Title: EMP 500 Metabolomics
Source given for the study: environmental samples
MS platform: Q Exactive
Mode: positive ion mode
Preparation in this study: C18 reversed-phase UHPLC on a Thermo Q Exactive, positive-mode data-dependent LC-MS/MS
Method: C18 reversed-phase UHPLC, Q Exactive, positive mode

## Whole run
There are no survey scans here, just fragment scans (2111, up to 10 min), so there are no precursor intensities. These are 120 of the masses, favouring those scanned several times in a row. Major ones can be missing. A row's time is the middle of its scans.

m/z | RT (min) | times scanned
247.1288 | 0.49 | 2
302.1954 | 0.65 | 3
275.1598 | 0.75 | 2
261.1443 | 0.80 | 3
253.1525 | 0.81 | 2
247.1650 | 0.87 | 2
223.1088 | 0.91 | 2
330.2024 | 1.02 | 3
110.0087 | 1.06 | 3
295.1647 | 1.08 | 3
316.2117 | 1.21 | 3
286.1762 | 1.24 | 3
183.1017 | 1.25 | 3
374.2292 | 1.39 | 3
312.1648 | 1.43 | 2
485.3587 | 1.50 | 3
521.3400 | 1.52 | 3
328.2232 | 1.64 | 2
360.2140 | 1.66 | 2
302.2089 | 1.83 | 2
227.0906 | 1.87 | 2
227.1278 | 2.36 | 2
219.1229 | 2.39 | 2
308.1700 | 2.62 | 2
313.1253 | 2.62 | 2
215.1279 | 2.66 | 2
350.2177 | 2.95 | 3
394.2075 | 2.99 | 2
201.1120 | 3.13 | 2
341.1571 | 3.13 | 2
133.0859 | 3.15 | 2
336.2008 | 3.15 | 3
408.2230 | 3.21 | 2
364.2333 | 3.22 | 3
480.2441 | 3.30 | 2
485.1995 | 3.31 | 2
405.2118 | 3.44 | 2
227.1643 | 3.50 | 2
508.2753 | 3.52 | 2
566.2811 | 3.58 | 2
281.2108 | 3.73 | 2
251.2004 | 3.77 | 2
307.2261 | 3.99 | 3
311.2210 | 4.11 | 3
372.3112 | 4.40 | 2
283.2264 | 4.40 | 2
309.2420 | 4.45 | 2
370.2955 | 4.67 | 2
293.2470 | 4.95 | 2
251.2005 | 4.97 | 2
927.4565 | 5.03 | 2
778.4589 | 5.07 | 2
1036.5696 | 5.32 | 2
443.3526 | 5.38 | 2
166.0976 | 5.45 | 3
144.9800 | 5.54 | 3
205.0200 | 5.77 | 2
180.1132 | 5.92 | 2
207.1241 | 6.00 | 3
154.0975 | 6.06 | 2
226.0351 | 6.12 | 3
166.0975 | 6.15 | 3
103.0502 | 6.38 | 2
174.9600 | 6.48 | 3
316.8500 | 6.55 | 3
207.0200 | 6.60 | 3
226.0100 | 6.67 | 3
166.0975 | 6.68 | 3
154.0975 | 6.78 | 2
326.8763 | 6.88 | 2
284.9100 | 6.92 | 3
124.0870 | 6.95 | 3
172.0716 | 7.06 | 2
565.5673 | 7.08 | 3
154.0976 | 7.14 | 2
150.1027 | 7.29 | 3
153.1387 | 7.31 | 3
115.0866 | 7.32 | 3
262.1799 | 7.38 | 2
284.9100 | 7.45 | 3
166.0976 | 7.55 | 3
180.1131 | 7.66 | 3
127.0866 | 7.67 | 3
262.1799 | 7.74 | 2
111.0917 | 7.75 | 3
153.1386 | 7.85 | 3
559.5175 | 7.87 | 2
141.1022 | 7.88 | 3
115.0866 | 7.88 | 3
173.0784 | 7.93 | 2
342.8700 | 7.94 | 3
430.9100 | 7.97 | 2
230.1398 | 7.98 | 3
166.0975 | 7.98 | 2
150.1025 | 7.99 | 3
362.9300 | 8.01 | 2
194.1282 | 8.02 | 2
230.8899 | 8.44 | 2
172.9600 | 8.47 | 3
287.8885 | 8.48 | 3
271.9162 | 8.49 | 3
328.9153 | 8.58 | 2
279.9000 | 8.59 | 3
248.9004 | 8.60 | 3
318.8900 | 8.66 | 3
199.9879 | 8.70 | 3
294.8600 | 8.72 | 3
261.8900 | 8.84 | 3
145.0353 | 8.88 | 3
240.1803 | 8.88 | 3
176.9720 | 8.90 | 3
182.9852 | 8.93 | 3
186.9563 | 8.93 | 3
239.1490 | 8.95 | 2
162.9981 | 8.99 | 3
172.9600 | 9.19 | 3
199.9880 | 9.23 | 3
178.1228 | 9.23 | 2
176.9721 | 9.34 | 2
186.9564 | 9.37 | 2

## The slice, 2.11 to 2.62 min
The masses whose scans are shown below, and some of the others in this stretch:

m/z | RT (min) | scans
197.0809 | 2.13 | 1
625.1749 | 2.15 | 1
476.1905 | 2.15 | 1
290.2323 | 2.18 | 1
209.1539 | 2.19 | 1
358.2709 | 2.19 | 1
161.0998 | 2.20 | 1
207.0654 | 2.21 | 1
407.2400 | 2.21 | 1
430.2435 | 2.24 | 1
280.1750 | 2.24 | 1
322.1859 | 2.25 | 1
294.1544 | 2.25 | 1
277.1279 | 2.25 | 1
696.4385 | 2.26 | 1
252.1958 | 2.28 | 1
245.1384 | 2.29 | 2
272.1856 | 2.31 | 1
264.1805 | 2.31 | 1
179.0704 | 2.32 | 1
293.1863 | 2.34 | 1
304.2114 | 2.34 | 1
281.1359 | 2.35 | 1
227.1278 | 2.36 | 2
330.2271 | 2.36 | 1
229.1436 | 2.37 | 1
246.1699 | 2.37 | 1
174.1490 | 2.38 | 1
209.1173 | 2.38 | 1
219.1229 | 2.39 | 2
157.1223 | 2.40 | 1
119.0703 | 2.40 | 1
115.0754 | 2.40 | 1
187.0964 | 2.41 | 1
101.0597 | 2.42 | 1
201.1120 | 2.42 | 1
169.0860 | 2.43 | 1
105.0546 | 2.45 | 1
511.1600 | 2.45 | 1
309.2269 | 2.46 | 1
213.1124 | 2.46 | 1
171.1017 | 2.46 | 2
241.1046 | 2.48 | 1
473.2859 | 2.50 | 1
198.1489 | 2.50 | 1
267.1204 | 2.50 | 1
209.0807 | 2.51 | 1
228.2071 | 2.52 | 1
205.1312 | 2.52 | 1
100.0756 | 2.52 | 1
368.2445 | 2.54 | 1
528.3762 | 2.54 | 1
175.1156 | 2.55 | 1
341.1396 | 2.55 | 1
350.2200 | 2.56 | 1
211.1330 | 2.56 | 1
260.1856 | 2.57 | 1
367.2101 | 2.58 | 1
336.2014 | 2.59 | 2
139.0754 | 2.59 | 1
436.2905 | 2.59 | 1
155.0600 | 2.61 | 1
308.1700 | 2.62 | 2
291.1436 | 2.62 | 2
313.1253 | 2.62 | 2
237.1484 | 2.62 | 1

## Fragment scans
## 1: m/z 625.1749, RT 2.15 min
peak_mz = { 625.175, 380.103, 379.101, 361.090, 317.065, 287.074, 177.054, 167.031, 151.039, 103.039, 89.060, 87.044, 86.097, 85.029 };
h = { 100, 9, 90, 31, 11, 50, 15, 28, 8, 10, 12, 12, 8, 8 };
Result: Ion C26H34NaO16+, likely [M+Na]+ of C26H34O16; structure open. Likely class: Cinnamic acids and derivatives.
Peak assignments:
- m/z 85.029 C4H5O2+
- m/z 87.044 C4H7O2+
- m/z 89.060 C4H9O2+
- m/z 103.039 C4H7O3+
- m/z 151.039 C8H7O3+
- m/z 167.031 C6H8NaO4+
- m/z 177.054 C10H9O3+
- m/z 287.074 C10H16NaO8+
- m/z 625.175 C26H34NaO16+ (precursor)

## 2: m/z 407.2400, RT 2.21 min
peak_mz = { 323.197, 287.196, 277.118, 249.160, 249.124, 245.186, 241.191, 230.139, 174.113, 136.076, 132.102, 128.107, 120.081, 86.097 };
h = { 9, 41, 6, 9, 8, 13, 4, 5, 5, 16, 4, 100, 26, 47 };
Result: Neutral losses: C6H10O5 to 245.186. By mass alone: 120.081 C8H10N+, 86.097 C5H12N+. Often a marker: 120.081 (phenylalanine immonium), 86.097 (leucine or isoleucine immonium); isomers are possible.

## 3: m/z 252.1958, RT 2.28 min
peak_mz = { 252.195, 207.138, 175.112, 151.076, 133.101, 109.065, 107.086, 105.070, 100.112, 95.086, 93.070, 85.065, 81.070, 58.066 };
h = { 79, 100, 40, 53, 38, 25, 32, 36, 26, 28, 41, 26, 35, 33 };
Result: Tentative composition C15H26NO2+.
Peak assignments:
- m/z 58.066 C3H8N+
- m/z 81.070 C6H9+
- m/z 85.065 C5H9O+
- m/z 93.070 C7H9+
- m/z 95.086 C7H11+
- m/z 100.112 C6H14N+
- m/z 105.070 C8H9+
- m/z 107.086 C8H11+
- m/z 109.065 C7H9O+
- m/z 133.101 C10H13+
- m/z 151.076 C9H11O2+
- m/z 175.112 C12H15O+
- m/z 207.138 C13H19O2+ loss of C2H7N
- m/z 252.195 C15H26NO2+ (precursor)

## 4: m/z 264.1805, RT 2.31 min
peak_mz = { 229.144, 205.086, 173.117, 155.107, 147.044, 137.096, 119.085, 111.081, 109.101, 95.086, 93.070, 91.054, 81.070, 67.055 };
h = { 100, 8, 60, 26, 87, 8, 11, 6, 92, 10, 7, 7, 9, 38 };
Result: Tentatively the lipid MG 9:1;O (C12H22O5, [M+NH4]+).
Peak assignments:
- m/z 67.055 C5H7+
- m/z 81.070 C6H9+
- m/z 91.054 C7H7+
- m/z 93.070 C7H9+
- m/z 95.086 C7H11+
- m/z 109.101 C8H13+
- m/z 111.081 C7H11O+
- m/z 119.085 C9H11+
- m/z 137.096 C9H13O+
- m/z 155.107 C9H15O2+
- m/z 173.117 C9H17O3+ loss of C3H9NO2
- m/z 229.144 C12H21O4+ loss of H2O + NH3

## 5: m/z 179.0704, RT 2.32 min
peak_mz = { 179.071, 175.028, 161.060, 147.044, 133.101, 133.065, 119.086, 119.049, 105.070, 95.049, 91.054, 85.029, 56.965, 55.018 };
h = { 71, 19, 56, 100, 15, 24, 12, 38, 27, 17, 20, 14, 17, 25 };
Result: Tentative: Coniferyl aldehyde (C10H10O3, [M+H]+), COc1cc(C=CC=O)ccc1O, or a close isomer. Compound class: Phenols.
Peak assignments:
- m/z 55.018 C3H3O+
- m/z 85.029 C4H5O2+ loss of C6H6O
- m/z 91.054 C7H7+ loss of C3H4O3
- m/z 95.049 C6H7O+ loss of C4H4O2
- m/z 105.070 C8H9+ loss of C2H2O3
- m/z 119.049 C8H7O+ loss of C2H4O2
- m/z 133.065 C9H9O+ loss of CH2O2
- m/z 147.044 C9H7O2+ loss of CH4O
- m/z 161.060 C10H9O2+ loss of H2O
- m/z 179.071 C10H11O3+ (precursor)

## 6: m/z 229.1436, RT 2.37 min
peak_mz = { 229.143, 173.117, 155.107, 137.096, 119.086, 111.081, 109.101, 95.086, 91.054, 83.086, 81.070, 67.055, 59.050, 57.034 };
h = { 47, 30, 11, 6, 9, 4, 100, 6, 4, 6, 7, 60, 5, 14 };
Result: Appears at about the same time as scan 4, and the two masses fit one molecule, C12H22O5, as [M+NH4]+ there and [M+H-H2O]+ here. So this ion is probably C12H21O4+.
Peak assignments:
- m/z 57.034 C3H5O+
- m/z 59.050 C3H7O+
- m/z 67.055 C5H7+
- m/z 81.070 C6H9+
- m/z 83.086 C6H11+
- m/z 91.054 C7H7+
- m/z 95.086 C7H11+
- m/z 109.101 C8H13+
- m/z 119.086 C9H11+
- m/z 137.096 C9H13O+ loss of C3H8O3
- m/z 155.107 C9H15O2+ loss of C3H6O2
- m/z 173.117 C9H17O3+ loss of C3H4O
- m/z 229.143 C12H21O4+ (precursor)

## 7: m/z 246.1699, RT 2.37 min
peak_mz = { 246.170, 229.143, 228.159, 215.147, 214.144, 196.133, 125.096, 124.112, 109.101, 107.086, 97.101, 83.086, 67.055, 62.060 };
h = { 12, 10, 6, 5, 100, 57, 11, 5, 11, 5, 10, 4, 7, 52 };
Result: The ion is C12H24NO4+.
Peak assignments:
- m/z 62.060 C2H8NO+
- m/z 67.055 C5H7+
- m/z 83.086 C6H11+
- m/z 97.101 C7H13+
- m/z 107.086 C8H11+
- m/z 109.101 C8H13+
- m/z 124.112 C8H14N+
- m/z 125.096 C8H13O+
- m/z 196.133 C11H18NO2+
- m/z 214.144 C11H20NO3+ loss of CH4O
- m/z 228.159 C12H22NO3+ loss of H2O
- m/z 229.143 C12H21O4+ loss of NH3
- m/z 246.170 C12H24NO4+ (precursor)

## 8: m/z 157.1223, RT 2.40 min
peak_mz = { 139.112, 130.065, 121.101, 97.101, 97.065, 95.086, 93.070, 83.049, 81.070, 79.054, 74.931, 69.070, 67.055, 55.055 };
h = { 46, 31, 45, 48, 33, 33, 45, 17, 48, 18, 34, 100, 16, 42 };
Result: The ion is C9H17O2+. Likely class: Lactones.
Peak assignments:
- m/z 55.055 C4H7+
- m/z 67.055 C5H7+ loss of C4H10O2
- m/z 69.070 C5H9+ loss of C4H8O2
- m/z 79.054 C6H7+
- m/z 81.070 C6H9+ loss of C3H8O2
- m/z 83.049 C5H7O+ loss of C4H10O
- m/z 93.070 C7H9+
- m/z 95.086 C7H11+ loss of C2H6O2
- m/z 97.065 C6H9O+ loss of C3H8O
- m/z 97.101 C7H13+ loss of C2H4O2
- m/z 121.101 C9H13+ loss of 2 H2O
- m/z 139.112 C9H15O+ loss of H2O

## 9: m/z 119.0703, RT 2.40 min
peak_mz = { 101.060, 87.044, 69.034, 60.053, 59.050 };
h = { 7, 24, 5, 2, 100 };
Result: Ion C5H11O3+, likely [M+H]+ of C5H10O3; structure open.
Peak assignments:
- m/z 59.050 C3H7O+ loss of C2H4O2
- m/z 69.034 C4H5O+
- m/z 87.044 C4H7O2+ loss of CH4O
- m/z 101.060 C5H9O2+ loss of H2O
Structure candidates for C5H10O3 [M+H]+, most likely first:
- COC(=O)CC(C)O: 35%
- 3-hydroxypentanoic acid, CCC(O)CC(=O)O: 10%
- 3-methoxybutanoic acid, COC(C)CC(=O)O: 5%
- none of these: 50%

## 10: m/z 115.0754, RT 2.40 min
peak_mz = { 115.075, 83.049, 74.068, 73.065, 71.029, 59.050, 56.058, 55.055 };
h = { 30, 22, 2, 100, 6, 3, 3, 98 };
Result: The ion is C6H11O2+.
Peak assignments:
- m/z 55.055 C4H7+ loss of C2H4O2
- m/z 73.065 C4H9O+ loss of C2H2O
- m/z 83.049 C5H7O+ loss of CH4O
- m/z 115.075 C6H11O2+ (precursor)

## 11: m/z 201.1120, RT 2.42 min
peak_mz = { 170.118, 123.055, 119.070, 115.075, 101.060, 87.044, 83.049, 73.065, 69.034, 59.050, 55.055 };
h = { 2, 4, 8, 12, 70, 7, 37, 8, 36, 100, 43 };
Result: The ion is C10H17O4+.
Peak assignments:
- m/z 55.055 C4H7+
- m/z 59.050 C3H7O+
- m/z 69.034 C4H5O+
- m/z 73.065 C4H9O+
- m/z 83.049 C5H7O+
- m/z 87.044 C4H7O2+
- m/z 101.060 C5H9O2+
- m/z 115.075 C6H11O2+ loss of C4H6O2
- m/z 119.070 C5H11O3+ loss of C5H6O

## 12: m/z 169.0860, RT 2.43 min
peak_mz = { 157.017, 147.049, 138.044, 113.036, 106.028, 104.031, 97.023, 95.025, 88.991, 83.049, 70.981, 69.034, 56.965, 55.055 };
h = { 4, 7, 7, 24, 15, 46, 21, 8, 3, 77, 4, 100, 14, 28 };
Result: The ion is C9H13O3+. Another ion of the same compound would help confirm this.
Peak assignments:
- m/z 55.055 C4H7+
- m/z 69.034 C4H5O+
- m/z 83.049 C5H7O+ loss of C4H6O2

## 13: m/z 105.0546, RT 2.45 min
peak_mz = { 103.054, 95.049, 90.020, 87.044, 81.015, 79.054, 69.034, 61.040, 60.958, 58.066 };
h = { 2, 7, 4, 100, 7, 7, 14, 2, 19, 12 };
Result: Ion C4H9O3+, likely [M+H]+ of C4H8O3; structure open.
Peak assignments:
- m/z 69.034 C4H5O+ loss of 2 H2O
- m/z 87.044 C4H7O2+ loss of H2O
Structure candidates for C4H8O3 [M+H]+, most likely first:
- 4-Hydroxybutyric acid, O=C(O)CCCO: 18%
- 3-hydroxybutyric acid, CC(O)CC(=O)O: 14%
- none of these: 68%

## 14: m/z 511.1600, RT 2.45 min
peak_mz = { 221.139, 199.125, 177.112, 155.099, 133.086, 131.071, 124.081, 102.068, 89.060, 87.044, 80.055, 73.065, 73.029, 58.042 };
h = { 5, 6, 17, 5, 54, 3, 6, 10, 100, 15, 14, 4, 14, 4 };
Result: By mass alone: 89.060 C4H9O2+, 87.044 C4H7O2+, 73.029 C3H5O2+. Often a marker: 89.060 (polyethylene glycol unit); isomers are possible.

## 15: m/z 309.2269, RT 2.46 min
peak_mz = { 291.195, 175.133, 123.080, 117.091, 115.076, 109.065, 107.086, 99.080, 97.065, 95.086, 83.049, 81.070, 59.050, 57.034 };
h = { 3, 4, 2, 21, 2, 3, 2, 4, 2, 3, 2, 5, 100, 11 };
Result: Ion C15H33O6+, likely [M+H]+ of C15H32O6; structure open. Likely class: Organooxygen compounds.
Peak assignments:
- m/z 57.034 C3H5O+
- m/z 59.050 C3H7O+
- m/z 81.070 C6H9+
- m/z 117.091 C6H13O2+
- m/z 175.133 C9H19O3+
Structure candidates for C15H32O6 [M+H]+, most likely first:
- PPG (5), CC(O)COC(C)COC(C)COC(C)COC(C)CO: 28%
- CC(O)COCC(C)OC(C)COCC(C)OC(C)CO: 8%
- CC(O)COC(C)COCC(C)OCC(C)OCC(C)O: 4%
- OCCCOCCCOCCCOCCCOCCCO: 3%
- none of these: 57%

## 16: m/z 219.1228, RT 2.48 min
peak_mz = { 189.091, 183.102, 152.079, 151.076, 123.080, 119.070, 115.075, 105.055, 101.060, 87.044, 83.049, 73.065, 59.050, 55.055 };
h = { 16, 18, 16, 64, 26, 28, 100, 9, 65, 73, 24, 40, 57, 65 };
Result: Ion C10H19O5+, likely [M+H]+ of C10H18O5; structure open.
Peak assignments:
- m/z 55.055 C4H7+
- m/z 59.050 C3H7O+
- m/z 73.065 C4H9O+
- m/z 83.049 C5H7O+
- m/z 87.044 C4H7O2+
- m/z 101.060 C5H9O2+
- m/z 105.055 C4H9O3+
- m/z 115.075 C6H11O2+
- m/z 119.070 C5H11O3+
- m/z 123.080 C8H11O+
- m/z 151.076 C9H11O2+
- m/z 183.102 C10H15O3+ loss of 2 H2O
Structure candidates for C10H18O5 [M+H]+, most likely first:
- 3-(3-hydroxypentanoyloxy)pentanoic acid, CCC(O)CC(=O)OC(CC)CC(=O)O: 4%
- methyl 3-(3-hydroxybutanoyloxy)pentanoate, CCC(CC(=O)OC)OC(=O)CC(C)O: 4%
- 3-(3-hydroxyhexanoyloxy)butanoic acid, CCCC(O)CC(=O)OC(C)CC(=O)O: 4%
- none of these: 88%

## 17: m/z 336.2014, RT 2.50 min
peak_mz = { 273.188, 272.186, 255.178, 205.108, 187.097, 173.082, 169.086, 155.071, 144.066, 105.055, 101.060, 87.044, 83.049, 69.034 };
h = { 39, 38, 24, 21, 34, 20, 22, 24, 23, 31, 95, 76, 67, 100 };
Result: The ion is C15H30NO7+.
Peak assignments:
- m/z 69.034 C4H5O+
- m/z 83.049 C5H7O+
- m/z 87.044 C4H7O2+
- m/z 101.060 C5H9O2+
- m/z 105.055 C4H9O3+
- m/z 155.071 C8H11O3+
- m/z 169.086 C9H13O3+
- m/z 173.082 C8H13O4+
- m/z 187.097 C9H15O4+
- m/z 205.108 C9H17O5+
- m/z 272.186 C14H26NO4+ loss of CH2O2 + H2O

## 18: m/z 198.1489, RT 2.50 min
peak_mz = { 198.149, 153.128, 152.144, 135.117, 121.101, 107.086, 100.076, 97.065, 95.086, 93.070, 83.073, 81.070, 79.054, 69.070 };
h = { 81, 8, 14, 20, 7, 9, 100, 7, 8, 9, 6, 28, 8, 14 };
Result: The ion is C11H20NO2+.
Peak assignments:
- m/z 69.070 C5H9+
- m/z 79.054 C6H7+
- m/z 81.070 C6H9+
- m/z 93.070 C7H9+
- m/z 95.086 C7H11+
- m/z 97.065 C6H9O+
- m/z 100.076 C5H10NO+ loss of C6H10O
- m/z 107.086 C8H11+ loss of C3H9NO2
- m/z 121.101 C9H13+ loss of C2H7NO2
- m/z 135.117 C10H15+ loss of CH5NO2
- m/z 152.144 C10H18N+ loss of CH2O2
- m/z 153.128 C10H17O+ loss of CH3NO
- m/z 198.149 C11H20NO2+ (precursor)

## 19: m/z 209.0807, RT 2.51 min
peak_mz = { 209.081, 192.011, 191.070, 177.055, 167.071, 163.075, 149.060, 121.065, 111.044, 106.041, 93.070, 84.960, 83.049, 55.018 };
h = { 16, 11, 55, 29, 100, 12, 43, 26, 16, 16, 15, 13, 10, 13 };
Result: The ion is C11H13O4+.
Peak assignments:
- m/z 55.018 C3H3O+
- m/z 83.049 C5H7O+
- m/z 93.070 C7H9+
- m/z 106.041 C7H6O+•
- m/z 111.044 C6H7O2+ loss of C5H6O2
- m/z 121.065 C8H9O+ loss of C3H4O3
- m/z 149.060 C9H9O2+ loss of C2H4O2
- m/z 163.075 C10H11O2+ loss of CH2O2
- m/z 167.071 C9H11O3+ loss of C2H2O
- m/z 177.055 C10H9O3+ loss of CH4O
- m/z 191.070 C11H11O3+ loss of H2O
- m/z 209.081 C11H13O4+ (precursor)

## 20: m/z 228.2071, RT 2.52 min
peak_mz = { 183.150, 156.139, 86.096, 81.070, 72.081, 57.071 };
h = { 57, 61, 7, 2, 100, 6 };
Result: The ion is C12H26N3O+.
Peak assignments:
- m/z 57.071 C4H9+
- m/z 72.081 C4H10N+
- m/z 86.096 C5H12N+
- m/z 156.139 C9H18NO+ loss of C3H8N2
- m/z 183.150 C10H19N2O+ loss of C2H7N

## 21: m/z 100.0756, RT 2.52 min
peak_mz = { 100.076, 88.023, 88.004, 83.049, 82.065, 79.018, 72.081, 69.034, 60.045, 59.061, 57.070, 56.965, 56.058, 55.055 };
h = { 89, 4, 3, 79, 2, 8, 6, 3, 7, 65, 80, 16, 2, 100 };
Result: The ion is C5H10NO+.
Peak assignments:
- m/z 55.055 C4H7+ loss of CH3NO
- m/z 57.070 C4H9+ loss of HNCO
- m/z 60.045 C2H6NO+ loss of C3H4
- m/z 72.081 C4H10N+ loss of CO
- m/z 83.049 C5H7O+ loss of NH3
- m/z 100.076 C5H10NO+ (precursor)

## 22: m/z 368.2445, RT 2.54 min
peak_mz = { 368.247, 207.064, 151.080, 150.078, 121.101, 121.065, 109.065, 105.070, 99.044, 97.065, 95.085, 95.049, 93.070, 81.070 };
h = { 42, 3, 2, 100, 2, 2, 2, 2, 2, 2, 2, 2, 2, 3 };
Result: Tentative composition C20H34NO5+. This scan alone may not settle the call. Some main peaks are unassigned, so the spectrum may be mixed.

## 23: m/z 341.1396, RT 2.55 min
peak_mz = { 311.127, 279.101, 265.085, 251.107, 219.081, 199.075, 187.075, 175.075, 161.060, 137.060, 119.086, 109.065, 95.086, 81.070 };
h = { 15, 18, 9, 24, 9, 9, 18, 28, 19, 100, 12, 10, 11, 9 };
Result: Tentative composition C20H21O5+.
Peak assignments:
- m/z 81.070 C6H9+
- m/z 95.086 C7H11+
- m/z 109.065 C7H9O+
- m/z 119.086 C9H11+
- m/z 137.060 C8H9O2+
- m/z 161.060 C10H9O2+
- m/z 175.075 C11H11O2+
- m/z 187.075 C12H11O2+
- m/z 199.075 C13H11O2+
- m/z 219.081 C16H11O+
- m/z 251.107 C17H15O2+ loss of C3H6O3
- m/z 265.085 C17H13O3+ loss of C3H8O2
- m/z 279.101 C18H15O3+ loss of C2H6O2
- m/z 311.127 C19H19O4+ loss of CH2O

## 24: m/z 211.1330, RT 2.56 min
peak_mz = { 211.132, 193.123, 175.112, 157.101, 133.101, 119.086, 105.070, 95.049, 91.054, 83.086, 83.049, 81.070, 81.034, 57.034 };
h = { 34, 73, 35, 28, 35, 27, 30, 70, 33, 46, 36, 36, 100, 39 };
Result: The ion is C12H19O3+.
Peak assignments:
- m/z 57.034 C3H5O+
- m/z 81.034 C5H5O+
- m/z 81.070 C6H9+
- m/z 83.049 C5H7O+
- m/z 83.086 C6H11+
- m/z 91.054 C7H7+
- m/z 95.049 C6H7O+
- m/z 105.070 C8H9+
- m/z 119.086 C9H11+ loss of C3H8O3
- m/z 133.101 C10H13+ loss of C2H6O3
- m/z 157.101 C12H13+ loss of 3 H2O
- m/z 175.112 C12H15O+ loss of 2 H2O
- m/z 193.123 C12H17O2+ loss of H2O
- m/z 211.132 C12H19O3+ (precursor)

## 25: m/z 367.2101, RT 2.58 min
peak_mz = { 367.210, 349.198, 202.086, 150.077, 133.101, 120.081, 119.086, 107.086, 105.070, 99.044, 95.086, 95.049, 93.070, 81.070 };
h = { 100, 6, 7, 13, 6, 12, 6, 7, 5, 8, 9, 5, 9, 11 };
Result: By mass alone: 133.101 C10H13+, 120.081 C8H10N+, 119.086 C9H11+, 107.086 C8H11+, 105.070 C8H9+, 95.086 C7H11+, 93.070 C7H9+, 81.070 C6H9+. Often a marker: 120.081 (phenylalanine immonium); isomers are possible.

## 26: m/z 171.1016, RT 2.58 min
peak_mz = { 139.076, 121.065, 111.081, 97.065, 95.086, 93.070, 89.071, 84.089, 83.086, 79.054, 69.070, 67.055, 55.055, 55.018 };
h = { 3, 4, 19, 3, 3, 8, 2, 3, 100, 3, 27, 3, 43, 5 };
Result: Level 3: related to the [M+H-H2O]+ ion of Suberic acid, O=C(O)CCCCCCC(=O)O, with +CH2 (+14.0157 Da). Ion formula C9H15O3+. Most simply one more CH2 (methylated form or homolog), position undetermined.
Peak assignments:
- m/z 55.018 C3H3O+
- m/z 55.055 C4H7+
- m/z 67.055 C5H7+
- m/z 69.070 C5H9+
- m/z 79.054 C6H7+ loss of C3H8O3
- m/z 83.086 C6H11+ loss of C3H4O3
- m/z 93.070 C7H9+ loss of C2H6O3
- m/z 95.086 C7H11+ loss of C2H4O3
- m/z 97.065 C6H9O+ loss of C3H6O2
- m/z 111.081 C7H11O+ loss of C2H4O2
- m/z 121.065 C8H9O+
- m/z 139.076 C8H11O2+ loss of CH4O

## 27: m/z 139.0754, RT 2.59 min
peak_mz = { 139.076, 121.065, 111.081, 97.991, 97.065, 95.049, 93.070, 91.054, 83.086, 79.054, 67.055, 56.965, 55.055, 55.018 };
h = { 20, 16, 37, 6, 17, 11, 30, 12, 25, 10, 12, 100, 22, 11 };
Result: The ion is C8H11O2+. May be an in-source fragment.
Peak assignments:
- m/z 55.018 C3H3O+ loss of C5H8O
- m/z 55.055 C4H7+ loss of C4H4O2
- m/z 67.055 C5H7+ loss of C3H4O2
- m/z 79.054 C6H7+ loss of C2H4O2
- m/z 83.086 C6H11+ loss of C2O2
- m/z 91.054 C7H7+ loss of CH4O2
- m/z 93.070 C7H9+ loss of CH2O2
- m/z 95.049 C6H7O+ loss of C2H4O
- m/z 97.065 C6H9O+ loss of C2H2O
- m/z 111.081 C7H11O+ loss of CO
- m/z 121.065 C8H9O+ loss of H2O
- m/z 139.076 C8H11O2+ (precursor)

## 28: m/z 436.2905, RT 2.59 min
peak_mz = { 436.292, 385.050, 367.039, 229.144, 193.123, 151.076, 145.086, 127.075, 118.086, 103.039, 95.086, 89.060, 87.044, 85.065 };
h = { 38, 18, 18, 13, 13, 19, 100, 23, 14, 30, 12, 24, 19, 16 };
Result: Tentative composition C21H42NO8+. Another ion of the same compound would help confirm this.
Peak assignments:
- m/z 85.065 C5H9O+
- m/z 87.044 C4H7O2+
- m/z 89.060 C4H9O2+
- m/z 95.086 C7H11+
- m/z 103.039 C4H7O3+
- m/z 118.086 C5H12NO2+
- m/z 127.075 C7H11O2+
- m/z 145.086 C7H13O3+
- m/z 151.076 C9H11O2+
- m/z 193.123 C12H17O2+
- m/z 229.144 C12H21O4+
- m/z 436.292 C21H42NO8+ (precursor)

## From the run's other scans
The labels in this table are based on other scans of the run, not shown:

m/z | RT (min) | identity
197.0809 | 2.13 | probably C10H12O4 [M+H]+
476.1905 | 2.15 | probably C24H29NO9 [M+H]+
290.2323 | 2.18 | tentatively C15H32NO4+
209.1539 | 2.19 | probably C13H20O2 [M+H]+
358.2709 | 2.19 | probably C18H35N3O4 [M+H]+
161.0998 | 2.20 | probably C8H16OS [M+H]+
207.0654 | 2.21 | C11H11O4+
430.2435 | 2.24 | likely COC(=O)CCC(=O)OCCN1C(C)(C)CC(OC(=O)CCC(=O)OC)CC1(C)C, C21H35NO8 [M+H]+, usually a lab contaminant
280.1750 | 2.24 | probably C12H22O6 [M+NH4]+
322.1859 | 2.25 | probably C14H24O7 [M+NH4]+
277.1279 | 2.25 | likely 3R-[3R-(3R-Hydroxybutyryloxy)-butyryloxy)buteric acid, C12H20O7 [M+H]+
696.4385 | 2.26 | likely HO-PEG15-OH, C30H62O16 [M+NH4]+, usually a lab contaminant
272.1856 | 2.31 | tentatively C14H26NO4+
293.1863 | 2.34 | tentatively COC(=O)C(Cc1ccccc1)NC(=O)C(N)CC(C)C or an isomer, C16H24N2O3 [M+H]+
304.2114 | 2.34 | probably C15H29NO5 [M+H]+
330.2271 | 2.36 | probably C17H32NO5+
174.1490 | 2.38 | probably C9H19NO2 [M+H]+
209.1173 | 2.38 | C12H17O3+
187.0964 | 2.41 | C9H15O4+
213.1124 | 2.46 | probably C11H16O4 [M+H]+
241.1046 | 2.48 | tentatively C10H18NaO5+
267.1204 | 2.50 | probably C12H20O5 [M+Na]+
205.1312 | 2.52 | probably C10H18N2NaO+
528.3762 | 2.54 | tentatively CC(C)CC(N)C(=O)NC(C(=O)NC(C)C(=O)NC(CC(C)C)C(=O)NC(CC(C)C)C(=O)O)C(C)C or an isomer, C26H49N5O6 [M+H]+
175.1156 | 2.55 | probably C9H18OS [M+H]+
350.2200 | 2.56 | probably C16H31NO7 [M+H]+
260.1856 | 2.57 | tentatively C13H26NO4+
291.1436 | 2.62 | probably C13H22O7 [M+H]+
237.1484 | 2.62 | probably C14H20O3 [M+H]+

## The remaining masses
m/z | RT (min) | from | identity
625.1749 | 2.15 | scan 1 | probably C26H34O16 [M+Na]+
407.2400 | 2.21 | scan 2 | no label
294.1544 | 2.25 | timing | probably [M+NH4]+ of the molecule that gives 277.1279 (C12H20O7)
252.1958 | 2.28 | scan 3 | tentatively C15H26NO2+
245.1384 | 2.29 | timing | probably [M+H-H2O]+ of the molecule that gives 280.1750 (C12H22O6)
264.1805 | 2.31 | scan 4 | tentatively MG 9:1;O, C12H22O5 [M+NH4]+
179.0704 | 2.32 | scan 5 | tentatively Coniferyl aldehyde or an isomer, C10H10O3 [M+H]+
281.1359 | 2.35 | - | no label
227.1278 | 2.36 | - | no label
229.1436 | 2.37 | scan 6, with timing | probably [M+H-H2O]+ of the molecule that gives 264.1805 (tentatively MG 9:1;O)
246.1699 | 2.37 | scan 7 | C12H24NO4+
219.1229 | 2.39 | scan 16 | probably C10H18O5 [M+H]+
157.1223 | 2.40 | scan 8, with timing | probably [M+H-NH3]+ of the molecule that gives 174.1490 (C9H19NO2)
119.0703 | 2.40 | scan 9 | probably C5H10O3 [M+H]+
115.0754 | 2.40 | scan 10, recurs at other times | C6H11O2+ (perhaps background, or a peak's tail)
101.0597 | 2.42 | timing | probably [M+H-H2O]+ of the molecule that gives 119.0703 (C5H10O3)
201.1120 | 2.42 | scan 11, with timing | probably [M+H-H2O]+ of the molecule that gives 219.1229 (C10H18O5)
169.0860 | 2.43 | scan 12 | probably C9H13O3+
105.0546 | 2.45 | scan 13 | probably C4H8O3 [M+H]+
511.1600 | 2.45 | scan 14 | no label
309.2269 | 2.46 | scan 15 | probably C15H32O6 [M+H]+
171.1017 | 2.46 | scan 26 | C9H15O3+
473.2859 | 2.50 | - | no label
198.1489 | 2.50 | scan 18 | C11H20NO2+
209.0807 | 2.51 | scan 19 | C11H13O4+
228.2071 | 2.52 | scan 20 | C12H26N3O+
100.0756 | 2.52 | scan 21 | C5H10NO+
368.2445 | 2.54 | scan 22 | tentatively C20H34NO5+ (the spectrum may be mixed)
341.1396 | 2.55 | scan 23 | tentatively C20H21O5+
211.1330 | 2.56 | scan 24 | C12H19O3+
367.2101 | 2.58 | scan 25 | no label
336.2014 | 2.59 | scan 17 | C15H30NO7+
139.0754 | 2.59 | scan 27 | C8H11O2+
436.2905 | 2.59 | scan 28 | tentatively C21H42NO8+
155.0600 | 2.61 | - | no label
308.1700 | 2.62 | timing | probably [M+NH4]+ of the molecule that gives 291.1436 (C13H22O7)
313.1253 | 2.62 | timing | probably [M+Na]+ of the molecule that gives 291.1436 (C13H22O7)

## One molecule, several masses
- At 2.24 min, 2 masses probably come from one molecule, C12H22O6: 280.1750 [M+NH4]+ and 245.1384 [M+H-H2O]+.
- At 2.25 min, 2 masses probably come from one molecule, likely 3R-[3R-(3R-Hydroxybutyryloxy)-butyryloxy)buteric acid (C12H20O7): 277.1279 [M+H]+ and 294.1544 [M+NH4]+.
- At 2.31 min, 2 masses probably come from one molecule, tentatively MG 9:1;O (C12H22O5): 264.1805 [M+NH4]+ and 229.1436 [M+H-H2O]+.
- At 2.38 min, 2 masses probably come from one molecule, C9H19NO2: 174.1490 [M+H]+ and 157.1223 [M+H-NH3]+.
- At 2.39 min, 2 masses probably come from one molecule, C10H18O5: 219.1229 [M+H]+ and 201.1120 [M+H-H2O]+.
- At 2.40 min, 2 masses probably come from one molecule, C5H10O3: 119.0703 [M+H]+ and 101.0597 [M+H-H2O]+.
- At 2.62 min, 3 masses probably come from one molecule, C13H22O7: 291.1436 [M+H]+, 313.1253 [M+Na]+ and 308.1700 [M+NH4]+.